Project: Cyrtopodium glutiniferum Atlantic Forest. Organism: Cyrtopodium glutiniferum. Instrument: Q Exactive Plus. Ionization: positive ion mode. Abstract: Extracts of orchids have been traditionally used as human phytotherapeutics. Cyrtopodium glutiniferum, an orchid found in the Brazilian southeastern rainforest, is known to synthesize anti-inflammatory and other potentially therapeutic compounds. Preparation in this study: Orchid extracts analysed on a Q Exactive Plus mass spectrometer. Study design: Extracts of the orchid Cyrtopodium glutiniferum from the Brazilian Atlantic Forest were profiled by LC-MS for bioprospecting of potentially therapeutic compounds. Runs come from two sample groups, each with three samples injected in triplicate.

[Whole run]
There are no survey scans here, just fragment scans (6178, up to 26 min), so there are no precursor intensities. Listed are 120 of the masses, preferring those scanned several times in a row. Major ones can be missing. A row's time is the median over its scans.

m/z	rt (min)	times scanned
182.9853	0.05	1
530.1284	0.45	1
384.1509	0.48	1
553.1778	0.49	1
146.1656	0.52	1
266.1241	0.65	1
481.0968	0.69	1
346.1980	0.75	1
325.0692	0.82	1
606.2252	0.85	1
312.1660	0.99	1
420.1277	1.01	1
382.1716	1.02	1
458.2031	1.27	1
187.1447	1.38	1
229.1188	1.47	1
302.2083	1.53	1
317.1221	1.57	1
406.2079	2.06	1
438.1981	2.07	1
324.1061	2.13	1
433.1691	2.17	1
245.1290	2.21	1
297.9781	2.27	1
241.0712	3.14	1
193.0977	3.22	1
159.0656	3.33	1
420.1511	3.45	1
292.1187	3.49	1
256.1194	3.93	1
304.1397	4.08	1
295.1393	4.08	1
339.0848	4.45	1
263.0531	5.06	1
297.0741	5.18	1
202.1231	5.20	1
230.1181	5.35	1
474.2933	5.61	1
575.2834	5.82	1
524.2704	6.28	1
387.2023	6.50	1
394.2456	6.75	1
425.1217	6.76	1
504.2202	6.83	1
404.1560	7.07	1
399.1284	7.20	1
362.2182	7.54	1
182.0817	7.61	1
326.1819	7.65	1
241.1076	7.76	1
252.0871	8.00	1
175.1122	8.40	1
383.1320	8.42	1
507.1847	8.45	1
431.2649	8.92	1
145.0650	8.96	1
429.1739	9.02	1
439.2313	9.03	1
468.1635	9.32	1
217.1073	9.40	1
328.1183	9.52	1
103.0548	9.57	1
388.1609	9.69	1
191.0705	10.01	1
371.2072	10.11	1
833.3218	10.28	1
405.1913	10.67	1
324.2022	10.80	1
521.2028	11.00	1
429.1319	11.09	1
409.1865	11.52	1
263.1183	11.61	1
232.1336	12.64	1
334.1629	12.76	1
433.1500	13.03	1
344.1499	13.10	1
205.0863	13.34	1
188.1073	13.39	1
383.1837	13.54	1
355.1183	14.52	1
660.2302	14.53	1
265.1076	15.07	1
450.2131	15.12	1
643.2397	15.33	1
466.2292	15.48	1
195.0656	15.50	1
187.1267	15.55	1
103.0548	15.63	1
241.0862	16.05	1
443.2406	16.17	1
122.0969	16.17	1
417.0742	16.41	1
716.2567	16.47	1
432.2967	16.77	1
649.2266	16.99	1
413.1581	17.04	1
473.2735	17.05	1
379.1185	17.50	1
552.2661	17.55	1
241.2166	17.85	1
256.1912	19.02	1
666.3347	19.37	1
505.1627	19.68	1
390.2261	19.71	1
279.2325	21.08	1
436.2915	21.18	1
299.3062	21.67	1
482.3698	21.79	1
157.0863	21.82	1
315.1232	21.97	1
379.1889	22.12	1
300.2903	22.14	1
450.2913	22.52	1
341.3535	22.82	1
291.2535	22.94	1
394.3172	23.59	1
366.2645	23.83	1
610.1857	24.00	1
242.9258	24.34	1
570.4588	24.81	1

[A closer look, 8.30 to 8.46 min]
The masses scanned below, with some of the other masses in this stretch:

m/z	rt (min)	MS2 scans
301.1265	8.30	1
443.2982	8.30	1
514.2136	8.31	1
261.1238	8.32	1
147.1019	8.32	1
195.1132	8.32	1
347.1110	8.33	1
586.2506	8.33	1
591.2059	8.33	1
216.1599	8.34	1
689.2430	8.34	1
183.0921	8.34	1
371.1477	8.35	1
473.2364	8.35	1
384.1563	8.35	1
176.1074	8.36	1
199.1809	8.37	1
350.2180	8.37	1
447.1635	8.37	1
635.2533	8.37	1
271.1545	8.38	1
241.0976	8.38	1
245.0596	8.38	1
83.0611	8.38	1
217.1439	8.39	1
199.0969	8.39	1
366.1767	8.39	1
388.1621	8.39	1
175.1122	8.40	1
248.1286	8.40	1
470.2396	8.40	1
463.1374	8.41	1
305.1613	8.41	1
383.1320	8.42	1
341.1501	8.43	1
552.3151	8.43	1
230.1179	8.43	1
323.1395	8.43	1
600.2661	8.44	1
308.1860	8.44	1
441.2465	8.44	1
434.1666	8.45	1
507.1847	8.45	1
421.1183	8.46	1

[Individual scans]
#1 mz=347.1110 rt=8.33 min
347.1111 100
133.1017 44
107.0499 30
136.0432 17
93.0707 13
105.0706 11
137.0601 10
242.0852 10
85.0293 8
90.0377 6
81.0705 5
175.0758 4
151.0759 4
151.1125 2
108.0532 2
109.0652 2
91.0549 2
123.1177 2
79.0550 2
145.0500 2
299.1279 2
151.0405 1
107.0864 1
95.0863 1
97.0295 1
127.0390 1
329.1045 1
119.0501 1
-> Small ions: 133.1017 C10H13+, 107.0499 C7H7O+, 105.0706 C8H9+, 93.0707 C7H9+, 85.0293 C4H5O2+, 81.0705 C6H9+.

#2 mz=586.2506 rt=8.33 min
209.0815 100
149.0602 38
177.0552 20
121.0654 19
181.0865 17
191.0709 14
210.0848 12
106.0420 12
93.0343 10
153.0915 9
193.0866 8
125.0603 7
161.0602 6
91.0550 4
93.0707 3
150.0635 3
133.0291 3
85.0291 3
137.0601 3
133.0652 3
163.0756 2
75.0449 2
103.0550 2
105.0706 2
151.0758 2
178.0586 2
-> Tentatively Citrusin B, COc1cc(C(O)C(CO)Oc2c(OC)cc(C=CCO)cc2OC)ccc1OC1OC(CO)C(O)C(O)C1O or a related isomer (C27H36O13, [M+NH4]+).
Peak formulas, by exact mass: 209.0815 = C11H13O4+; 193.0866 = C11H13O3+; 191.0709 = C11H11O3+; 181.0865 = C10H13O3+; 177.0552 = C10H9O3+; 161.0602 = C10H9O2+; 153.0915 = C9H13O2+; 149.0602 = C9H9O2+; 125.0603 = C7H9O2+; 121.0654 = C8H9O+; 106.0420 = C7H6O+•; 93.0343 = C6H5O+
Structure candidates for C27H36O13 [M+NH4]+, most likely first: Citrusin B, COc1cc(C(O)C(CO)Oc2c(OC)cc(C=CCO)cc2OC)ccc1OC1OC(CO)C(O)C(O)C1O: 30%; Guaiacylglycerol beta-sinapyl ether 7-O-glucoside, COc1cc(C(OC2OC(CO)C(O)C(O)C2O)C(CO)Oc2c(OC)cc(C=CCO)cc2OC)ccc1O: 11%; COc1cc(C(O)C(CO)Oc2c(OC)cc(C=CCOC3OC(CO)C(O)C(O)C3O)cc2OC)ccc1O: 3%; not listed: 56%

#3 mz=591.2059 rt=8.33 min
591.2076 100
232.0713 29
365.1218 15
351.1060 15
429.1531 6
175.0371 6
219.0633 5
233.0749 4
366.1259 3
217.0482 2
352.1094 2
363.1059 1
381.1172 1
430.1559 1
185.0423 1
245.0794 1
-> Appears at about the same time as scan 2, and together they fit one molecule, C27H36O13, as [M+NH4]+ there and [M+Na]+ here. Tentatively Citrusin B, COc1cc(C(O)C(CO)Oc2c(OC)cc(C=CCO)cc2OC)ccc1OC1OC(CO)C(O)C(O)C1O or a related isomer (C27H36O13, [M+Na]+). Class: Lignan glycosides.
Peak formulas, by exact mass: 591.2076 = precursor; 429.1531 = C21H26NaO8+; 381.1172 = C16H22NaO9+; 365.1218 = C16H22NaO8+; 363.1059 = C16H20NaO8+; 351.1060 = C15H20NaO8+; 232.0713 = C11H13NaO4+•; 219.0633 = C10H12NaO4+; 217.0482 = C10H10NaO4+; 175.0371 = C8H8NaO3+

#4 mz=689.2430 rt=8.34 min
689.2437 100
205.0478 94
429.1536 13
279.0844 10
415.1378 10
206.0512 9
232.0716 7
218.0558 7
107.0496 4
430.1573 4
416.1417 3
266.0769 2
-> Ion C32H42NaO15+, likely [M+Na]+ of C32H42O15; structure open.
Peak formulas, by exact mass: 689.2437 = precursor; 429.1536 = C21H26NaO8+; 415.1378 = C20H24NaO8+; 205.0478 = C9H10NaO4+; 107.0496 = C7H7O+
Structure candidates for C32H42O15 [M+Na]+, most likely first: COc1cc(C(O)C(CO)Oc2c(OC)cc(C(O)C(CO)Oc3c(OC)cc(C(O)C(O)CO)cc3OC)cc2OC)ccc1O (in silico): 13%; not listed: 87%

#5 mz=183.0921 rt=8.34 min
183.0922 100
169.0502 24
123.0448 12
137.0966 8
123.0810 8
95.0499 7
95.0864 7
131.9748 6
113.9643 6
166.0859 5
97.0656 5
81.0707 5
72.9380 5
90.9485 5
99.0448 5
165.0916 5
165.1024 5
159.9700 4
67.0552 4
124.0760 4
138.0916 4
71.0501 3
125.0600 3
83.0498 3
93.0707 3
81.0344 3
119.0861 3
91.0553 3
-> Small ions: 119.0861 C9H11+.

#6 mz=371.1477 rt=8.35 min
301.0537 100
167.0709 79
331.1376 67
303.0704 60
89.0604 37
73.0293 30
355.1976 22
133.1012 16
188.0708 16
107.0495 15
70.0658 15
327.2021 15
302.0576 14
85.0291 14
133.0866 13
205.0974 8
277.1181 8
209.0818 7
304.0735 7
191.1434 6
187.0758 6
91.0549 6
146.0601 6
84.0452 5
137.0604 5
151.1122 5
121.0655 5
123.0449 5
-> Small ions: 151.1122 C10H15O+, 137.0604 C8H9O2+, 133.0866 C6H13O3+, 121.0655 C8H9O+, 107.0495 C7H7O+, 91.0549 C7H7+, 89.0604 C4H9O2+, 85.0291 C4H5O2+, 84.0452 C4H6NO+, 73.0293 C3H5O2+, 70.0658 C4H8N+. Possible markers: 89.0604 (polyethylene glycol unit).

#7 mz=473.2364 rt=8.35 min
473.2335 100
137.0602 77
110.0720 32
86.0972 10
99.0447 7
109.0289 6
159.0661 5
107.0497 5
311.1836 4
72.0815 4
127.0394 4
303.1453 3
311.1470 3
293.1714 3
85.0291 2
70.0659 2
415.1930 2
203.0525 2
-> Small ions: 159.0661 C7H11O4+, 110.0720 C5H8N3+, 109.0289 C6H5O2+, 107.0497 C7H7O+, 99.0447 C5H7O2+, 86.0972 C5H12N+, 72.0815 C4H10N+. Possible markers: 110.0720 (histidine immonium).

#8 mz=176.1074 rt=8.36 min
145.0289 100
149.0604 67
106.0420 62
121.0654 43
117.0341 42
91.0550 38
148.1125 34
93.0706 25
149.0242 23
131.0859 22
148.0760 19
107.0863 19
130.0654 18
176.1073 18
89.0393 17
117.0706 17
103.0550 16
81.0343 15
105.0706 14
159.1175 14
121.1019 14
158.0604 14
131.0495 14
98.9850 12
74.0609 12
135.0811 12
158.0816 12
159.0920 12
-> Ion formula probably C11H14NO+.
Peak formulas, by exact mass: 176.1073 = precursor; 148.1125 = C10H14N+; 148.0760 = C9H10NO+; 135.0811 = C9H11O+; 131.0859 = C10H11+; 131.0495 = C9H7O+; 130.0654 = C9H8N+; 121.1019 = C9H13+; 121.0654 = C8H9O+; 117.0706 = C9H9+; 117.0341 = C8H5O+; 107.0863 = C8H11+; 106.0420 = C7H6O+•; 105.0706 = C8H9+; 103.0550 = C8H7+; 93.0706 = C7H9+; 91.0550 = C7H7+; 89.0393 = C7H5+; 81.0343 = C5H5O+; 74.0609 = C3H8NO+

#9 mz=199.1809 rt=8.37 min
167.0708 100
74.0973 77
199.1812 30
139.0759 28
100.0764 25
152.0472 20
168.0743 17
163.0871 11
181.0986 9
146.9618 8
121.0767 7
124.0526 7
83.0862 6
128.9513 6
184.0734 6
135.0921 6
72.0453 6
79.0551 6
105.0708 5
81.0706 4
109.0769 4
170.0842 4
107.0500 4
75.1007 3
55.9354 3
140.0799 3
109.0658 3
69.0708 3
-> The ion is C11H23N2O+. A better scan would help confirm this. Much of the strong signal is not assigned to this ion.

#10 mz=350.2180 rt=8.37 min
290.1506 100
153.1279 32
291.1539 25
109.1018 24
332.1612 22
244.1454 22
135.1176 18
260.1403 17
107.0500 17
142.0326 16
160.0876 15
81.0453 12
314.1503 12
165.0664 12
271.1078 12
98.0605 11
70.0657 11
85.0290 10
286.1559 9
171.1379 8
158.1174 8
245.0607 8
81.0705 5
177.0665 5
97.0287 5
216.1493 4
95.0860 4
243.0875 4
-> Ion formula probably C16H32NO7+. Another ion of the same compound would help confirm this. Much of the strong signal is not assigned to this ion.

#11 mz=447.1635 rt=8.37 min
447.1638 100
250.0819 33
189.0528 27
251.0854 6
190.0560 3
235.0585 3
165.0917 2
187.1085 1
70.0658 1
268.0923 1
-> [M+Na]+ of C21H28O9; best candidate, uncertain: COc1cc(C(O)C(CO)Oc2c(OC)cc(CC(O)CO)cc2OC)ccc1O. Class: Dibenzylbutane lignans.
Peak formulas, by exact mass: 447.1638 = precursor; 250.0819 = C11H15NaO5+•; 235.0585 = C10H12NaO5+; 189.0528 = C9H10NaO3+; 165.0917 = C10H13O2+
Structure candidates for C21H28O9 [M+Na]+, most likely first: COc1cc(C(O)C(CO)Oc2c(OC)cc(CC(O)CO)cc2OC)ccc1O: 66%; COc1cc(C(O)C(CO)Oc2c(OC)cc(C(C)O)cc2OC)cc(OC)c1O: 7%; not listed: 27%

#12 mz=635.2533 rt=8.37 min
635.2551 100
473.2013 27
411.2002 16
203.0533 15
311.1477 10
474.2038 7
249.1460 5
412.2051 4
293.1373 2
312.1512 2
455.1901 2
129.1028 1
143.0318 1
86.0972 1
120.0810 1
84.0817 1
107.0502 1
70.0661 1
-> Ion C26H44NaO16+, likely [M+Na]+ of C26H44O16; structure open. A better scan would help confirm this.
Peak formulas, by exact mass: 635.2551 = precursor; 473.2013 = C20H34NaO11+; 455.1901 = C20H32NaO10+; 411.2002 = C19H32NaO8+; 311.1477 = C14H24NaO6+; 293.1373 = C14H22NaO5+; 203.0533 = C6H12NaO6+
Structure candidates for C26H44O16 [M+Na]+, most likely first: CC(CC=CCC(C)C(CC(=O)O)OC1OC(CO)C(O)C(O)C1O)C(CC(=O)O)OC1OC(CO)C(O)C(O)C1O: 15%; not listed: 85%

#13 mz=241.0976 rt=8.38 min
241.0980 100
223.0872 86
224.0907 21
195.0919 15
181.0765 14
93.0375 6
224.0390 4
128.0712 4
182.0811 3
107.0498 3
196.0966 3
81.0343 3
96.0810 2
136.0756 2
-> [M+H]+ of C14H12N2O2; best candidate, uncertain: O=C(O)CCc1nccc2c1[nH]c1ccccc12. Class: Harmala alkaloids.
Peak formulas, by exact mass: 241.0980 = precursor; 223.0872 = C14H11N2O+; 195.0919 = C13H11N2+; 181.0765 = C12H9N2+
Structure candidates for C14H12N2O2 [M+H]+, most likely first: O=C(O)CCc1nccc2c1[nH]c1ccccc12: 51%; 1-[3-(hydroxymethyl)-9H-pyrido[3,4-b]indol-1-yl]ethanone, CC(=O)c1nc(CO)cc2c1[nH]c1ccccc12: 8%; 3-(5H-pyrido[4,3-b]indol-6-yl)propanoic acid, O=C(O)CCc1cccc2c1[nH]c1ccncc12: 3%; not listed: 38%

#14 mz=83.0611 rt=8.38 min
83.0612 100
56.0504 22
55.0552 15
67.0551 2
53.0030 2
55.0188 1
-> Precursor loses HCN to 56.0504.

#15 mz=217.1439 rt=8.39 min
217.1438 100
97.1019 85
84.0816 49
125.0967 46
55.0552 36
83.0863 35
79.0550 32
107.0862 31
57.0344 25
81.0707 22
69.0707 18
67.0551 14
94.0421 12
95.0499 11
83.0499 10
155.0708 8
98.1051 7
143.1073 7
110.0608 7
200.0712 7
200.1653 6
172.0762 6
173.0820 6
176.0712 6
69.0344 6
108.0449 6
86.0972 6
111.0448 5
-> Small ions: 173.0820 C8H13O4+, 143.1073 C8H15O2+, 125.0967 C8H13O+, 97.1019 C7H13+, 86.0972 C5H12N+, 84.0816 C5H10N+, 83.0863 C6H11+, 83.0499 C5H7O+, 81.0707 C6H9+, 69.0707 C5H9+. Possible markers: 84.0816 (lysine or pipecolate immonium).

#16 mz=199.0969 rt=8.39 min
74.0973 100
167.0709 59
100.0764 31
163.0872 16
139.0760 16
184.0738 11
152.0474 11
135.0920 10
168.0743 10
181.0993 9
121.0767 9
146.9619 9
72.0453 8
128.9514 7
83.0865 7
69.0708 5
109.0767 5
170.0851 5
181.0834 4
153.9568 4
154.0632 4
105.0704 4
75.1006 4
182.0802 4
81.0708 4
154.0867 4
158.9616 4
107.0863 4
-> Ion C10H15O4+, likely [M+H]+ of C10H14O4; structure open.

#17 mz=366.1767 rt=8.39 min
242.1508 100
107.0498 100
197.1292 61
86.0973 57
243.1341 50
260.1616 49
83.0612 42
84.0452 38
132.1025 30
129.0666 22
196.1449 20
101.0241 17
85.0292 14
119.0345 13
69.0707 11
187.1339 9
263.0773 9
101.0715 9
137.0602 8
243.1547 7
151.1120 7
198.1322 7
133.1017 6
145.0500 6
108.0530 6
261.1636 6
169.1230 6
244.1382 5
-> Small ions: 169.1230 C10H17O2+, 133.1017 C10H13+, 132.1025 C6H14NO2+, 129.0666 C5H9N2O2+, 119.0345 C4H7O4+, 107.0498 C7H7O+, 101.0715 C4H9N2O+, 101.0241 C4H5O3+, 86.0973 C5H12N+, 85.0292 C4H5O2+, 84.0452 C4H6NO+, 83.0612 C4H7N2+, 69.0707 C5H9+. Possible markers: 86.0973 (leucine or isoleucine immonium), 84.0452 (glutamate or glutamine fragment).

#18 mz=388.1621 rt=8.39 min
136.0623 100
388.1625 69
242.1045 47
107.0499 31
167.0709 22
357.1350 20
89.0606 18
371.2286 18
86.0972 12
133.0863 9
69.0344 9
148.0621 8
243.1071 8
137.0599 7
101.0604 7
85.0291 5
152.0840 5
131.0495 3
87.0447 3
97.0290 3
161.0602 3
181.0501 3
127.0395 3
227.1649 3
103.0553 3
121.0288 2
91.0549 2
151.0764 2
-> Likely COc1ccc(CNc2ncnc3c2ncn3C2OC(CO)C(O)C2O)cc1 or a close isomer (C18H21N5O5, [M+H]+).
Peak formulas, by exact mass: 388.1625 = precursor; 242.1045 = C12H12N5O+; 167.0709 = C9H11O3+; 137.0599 = C8H9O2+; 136.0623 = C5H6N5+; 107.0499 = C7H7O+; 101.0604 = C5H9O2+; 86.0972 = C5H12N+; 85.0291 = C4H5O2+; 69.0344 = C4H5O+

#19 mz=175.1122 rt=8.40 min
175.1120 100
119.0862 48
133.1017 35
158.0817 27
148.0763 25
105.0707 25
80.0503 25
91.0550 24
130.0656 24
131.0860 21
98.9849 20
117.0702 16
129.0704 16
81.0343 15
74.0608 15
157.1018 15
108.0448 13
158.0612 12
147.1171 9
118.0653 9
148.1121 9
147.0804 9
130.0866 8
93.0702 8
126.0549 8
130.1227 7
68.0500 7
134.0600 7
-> Precursor loses H2O to 157.1018, CO to 147.1171, C2H2O to 133.1017, C2H6O to 129.0704. Small ions: 157.1018 C12H13+, 133.1017 C10H13+, 131.0860 C10H11+, 130.0656 C9H8N+, 129.0704 C10H9+, 119.0862 C9H11+, 118.0653 C8H8N+, 117.0702 C9H9+, 105.0707 C8H9+, 93.0702 C7H9+, 91.0550 C7H7+, 81.0343 C5H5O+. Possible markers: 130.0656 (indole methylene), 91.0550 (benzyl or tropylium).

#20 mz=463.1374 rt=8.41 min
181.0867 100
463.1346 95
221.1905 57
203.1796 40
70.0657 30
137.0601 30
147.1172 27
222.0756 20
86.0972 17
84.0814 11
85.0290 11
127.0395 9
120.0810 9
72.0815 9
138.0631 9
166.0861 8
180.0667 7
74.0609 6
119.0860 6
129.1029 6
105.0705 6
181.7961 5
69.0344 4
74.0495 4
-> Comes out with scan 11, and the two masses fit one molecule, C21H28O9, as [M+Na]+ there and [M+K]+ here. From this scan alone: Small ions: 147.1172 C11H15+, 129.1029 C6H13N2O+, 127.0395 C6H7O3+, 120.0810 C8H10N+, 119.0860 C9H11+, 105.0705 C8H9+, 86.0972 C5H12N+, 85.0290 C4H5O2+, 84.0814 C5H10N+, 74.0609 C3H8NO+, 72.0815 C4H10N+, 70.0657 C4H8N+. Possible markers: 86.0972 (leucine or isoleucine immonium), 70.0657 (proline immonium).

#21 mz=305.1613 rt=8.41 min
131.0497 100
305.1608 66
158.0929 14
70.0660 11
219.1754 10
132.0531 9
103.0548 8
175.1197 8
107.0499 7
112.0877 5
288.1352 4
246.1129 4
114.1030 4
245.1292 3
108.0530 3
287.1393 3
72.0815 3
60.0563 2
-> [M+H]+ of C15H20N4O3; best candidate, uncertain: N=C(N)NCCCC(NC(=O)C=Cc1ccccc1)C(=O)O. Class: Carboxylic acids and derivatives.
Peak formulas, by exact mass: 305.1608 = precursor; 288.1352 = C15H18N3O3+; 246.1129 = C14H16NO3+; 175.1197 = C6H15N4O2+; 158.0929 = C6H12N3O2+; 131.0497 = C9H7O+; 112.0877 = C5H10N3+; 107.0499 = C7H7O+; 103.0548 = C8H7+; 70.0660 = C4H8N+
Structure candidates for C15H20N4O3 [M+H]+, most likely first: N=C(N)NCCCC(NC(=O)C=Cc1ccccc1)C(=O)O: 64%; not listed: 36%

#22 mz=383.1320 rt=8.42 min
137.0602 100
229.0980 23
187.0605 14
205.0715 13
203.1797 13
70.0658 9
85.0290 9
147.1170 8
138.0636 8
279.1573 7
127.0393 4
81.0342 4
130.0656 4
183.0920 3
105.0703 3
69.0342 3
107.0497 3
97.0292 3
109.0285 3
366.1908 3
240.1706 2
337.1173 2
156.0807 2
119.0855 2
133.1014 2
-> Ion C16H24NaO9+, likely [M+Na]+ of C16H24O9; structure open.
Peak formulas, by exact mass: 205.0715 = C8H13O6+; 187.0605 = C8H11O5+; 147.1170 = C11H15+; 137.0602 = C8H9O2+; 85.0290 = C4H5O2+

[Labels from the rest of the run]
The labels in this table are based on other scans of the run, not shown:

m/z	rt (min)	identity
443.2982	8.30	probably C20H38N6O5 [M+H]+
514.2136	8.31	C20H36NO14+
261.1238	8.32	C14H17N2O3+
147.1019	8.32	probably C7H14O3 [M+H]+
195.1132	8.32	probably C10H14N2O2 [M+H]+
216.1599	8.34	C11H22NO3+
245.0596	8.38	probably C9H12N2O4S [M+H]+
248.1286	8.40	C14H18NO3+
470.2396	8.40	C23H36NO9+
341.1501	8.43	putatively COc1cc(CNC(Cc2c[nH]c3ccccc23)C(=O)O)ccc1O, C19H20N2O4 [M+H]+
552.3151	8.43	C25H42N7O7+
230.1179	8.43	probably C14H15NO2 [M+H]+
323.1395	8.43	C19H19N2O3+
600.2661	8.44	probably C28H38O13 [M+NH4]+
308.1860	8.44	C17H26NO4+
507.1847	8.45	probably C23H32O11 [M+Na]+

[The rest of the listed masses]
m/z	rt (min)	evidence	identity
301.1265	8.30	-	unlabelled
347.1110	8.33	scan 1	unlabelled
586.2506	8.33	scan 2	tentatively Citrusin B or an isomer, C27H36O13 [M+NH4]+
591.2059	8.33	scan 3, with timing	probably [M+Na]+ of the molecule that gives 586.2506 (tentatively Citrusin B or an isomer)
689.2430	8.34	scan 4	probably C32H42O15 [M+Na]+
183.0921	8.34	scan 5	unlabelled
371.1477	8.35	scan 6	unlabelled
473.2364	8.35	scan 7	unlabelled
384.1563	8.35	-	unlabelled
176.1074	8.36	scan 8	tentatively C11H14NO+
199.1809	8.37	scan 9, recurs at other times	probably C11H23N2O+ (the spectrum may be mixed) (perhaps background, or a peak's tail)
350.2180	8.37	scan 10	tentatively C16H32NO7+ (the spectrum may be mixed)
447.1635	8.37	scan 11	tentatively COc1cc(C(O)C(CO)Oc2c(OC)cc(CC(O)CO)cc2OC)ccc1O, C21H28O9 [M+Na]+
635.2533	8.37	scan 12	probably C26H44O16 [M+Na]+
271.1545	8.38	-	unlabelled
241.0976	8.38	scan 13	tentatively O=C(O)CCc1nccc2c1[nH]c1ccccc12, C14H12N2O2 [M+H]+
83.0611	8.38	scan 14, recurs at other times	unlabelled (perhaps background, or a peak's tail)
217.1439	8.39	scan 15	unlabelled
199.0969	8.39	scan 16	probably C10H14O4 [M+H]+
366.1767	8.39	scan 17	unlabelled
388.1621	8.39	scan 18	likely COc1ccc(CNc2ncnc3c2ncn3C2OC(CO)C(O)C2O)cc1 or an isomer, C18H21N5O5 [M+H]+
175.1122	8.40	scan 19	unlabelled
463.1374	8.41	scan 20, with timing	probably [M+K]+ of the molecule that gives 447.1635 (C21H28O9)
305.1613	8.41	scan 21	tentatively N=C(N)NCCCC(NC(=O)C=Cc1ccccc1)C(=O)O, C15H20N4O3 [M+H]+
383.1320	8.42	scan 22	probably C16H24O9 [M+Na]+
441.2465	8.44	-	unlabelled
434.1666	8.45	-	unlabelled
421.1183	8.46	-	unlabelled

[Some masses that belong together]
- At 8.33 min, 2 masses probably come from one molecule, tentatively Citrusin B or an isomer (C27H36O13): 586.2506 [M+NH4]+ and 591.2059 [M+Na]+.
- At 8.37 min, 2 masses probably come from one molecule, tentatively COc1cc(C(O)C(CO)Oc2c(OC)cc(CC(O)CO)cc2OC)ccc1O (C21H28O9): 447.1635 [M+Na]+ and 463.1374 [M+K]+.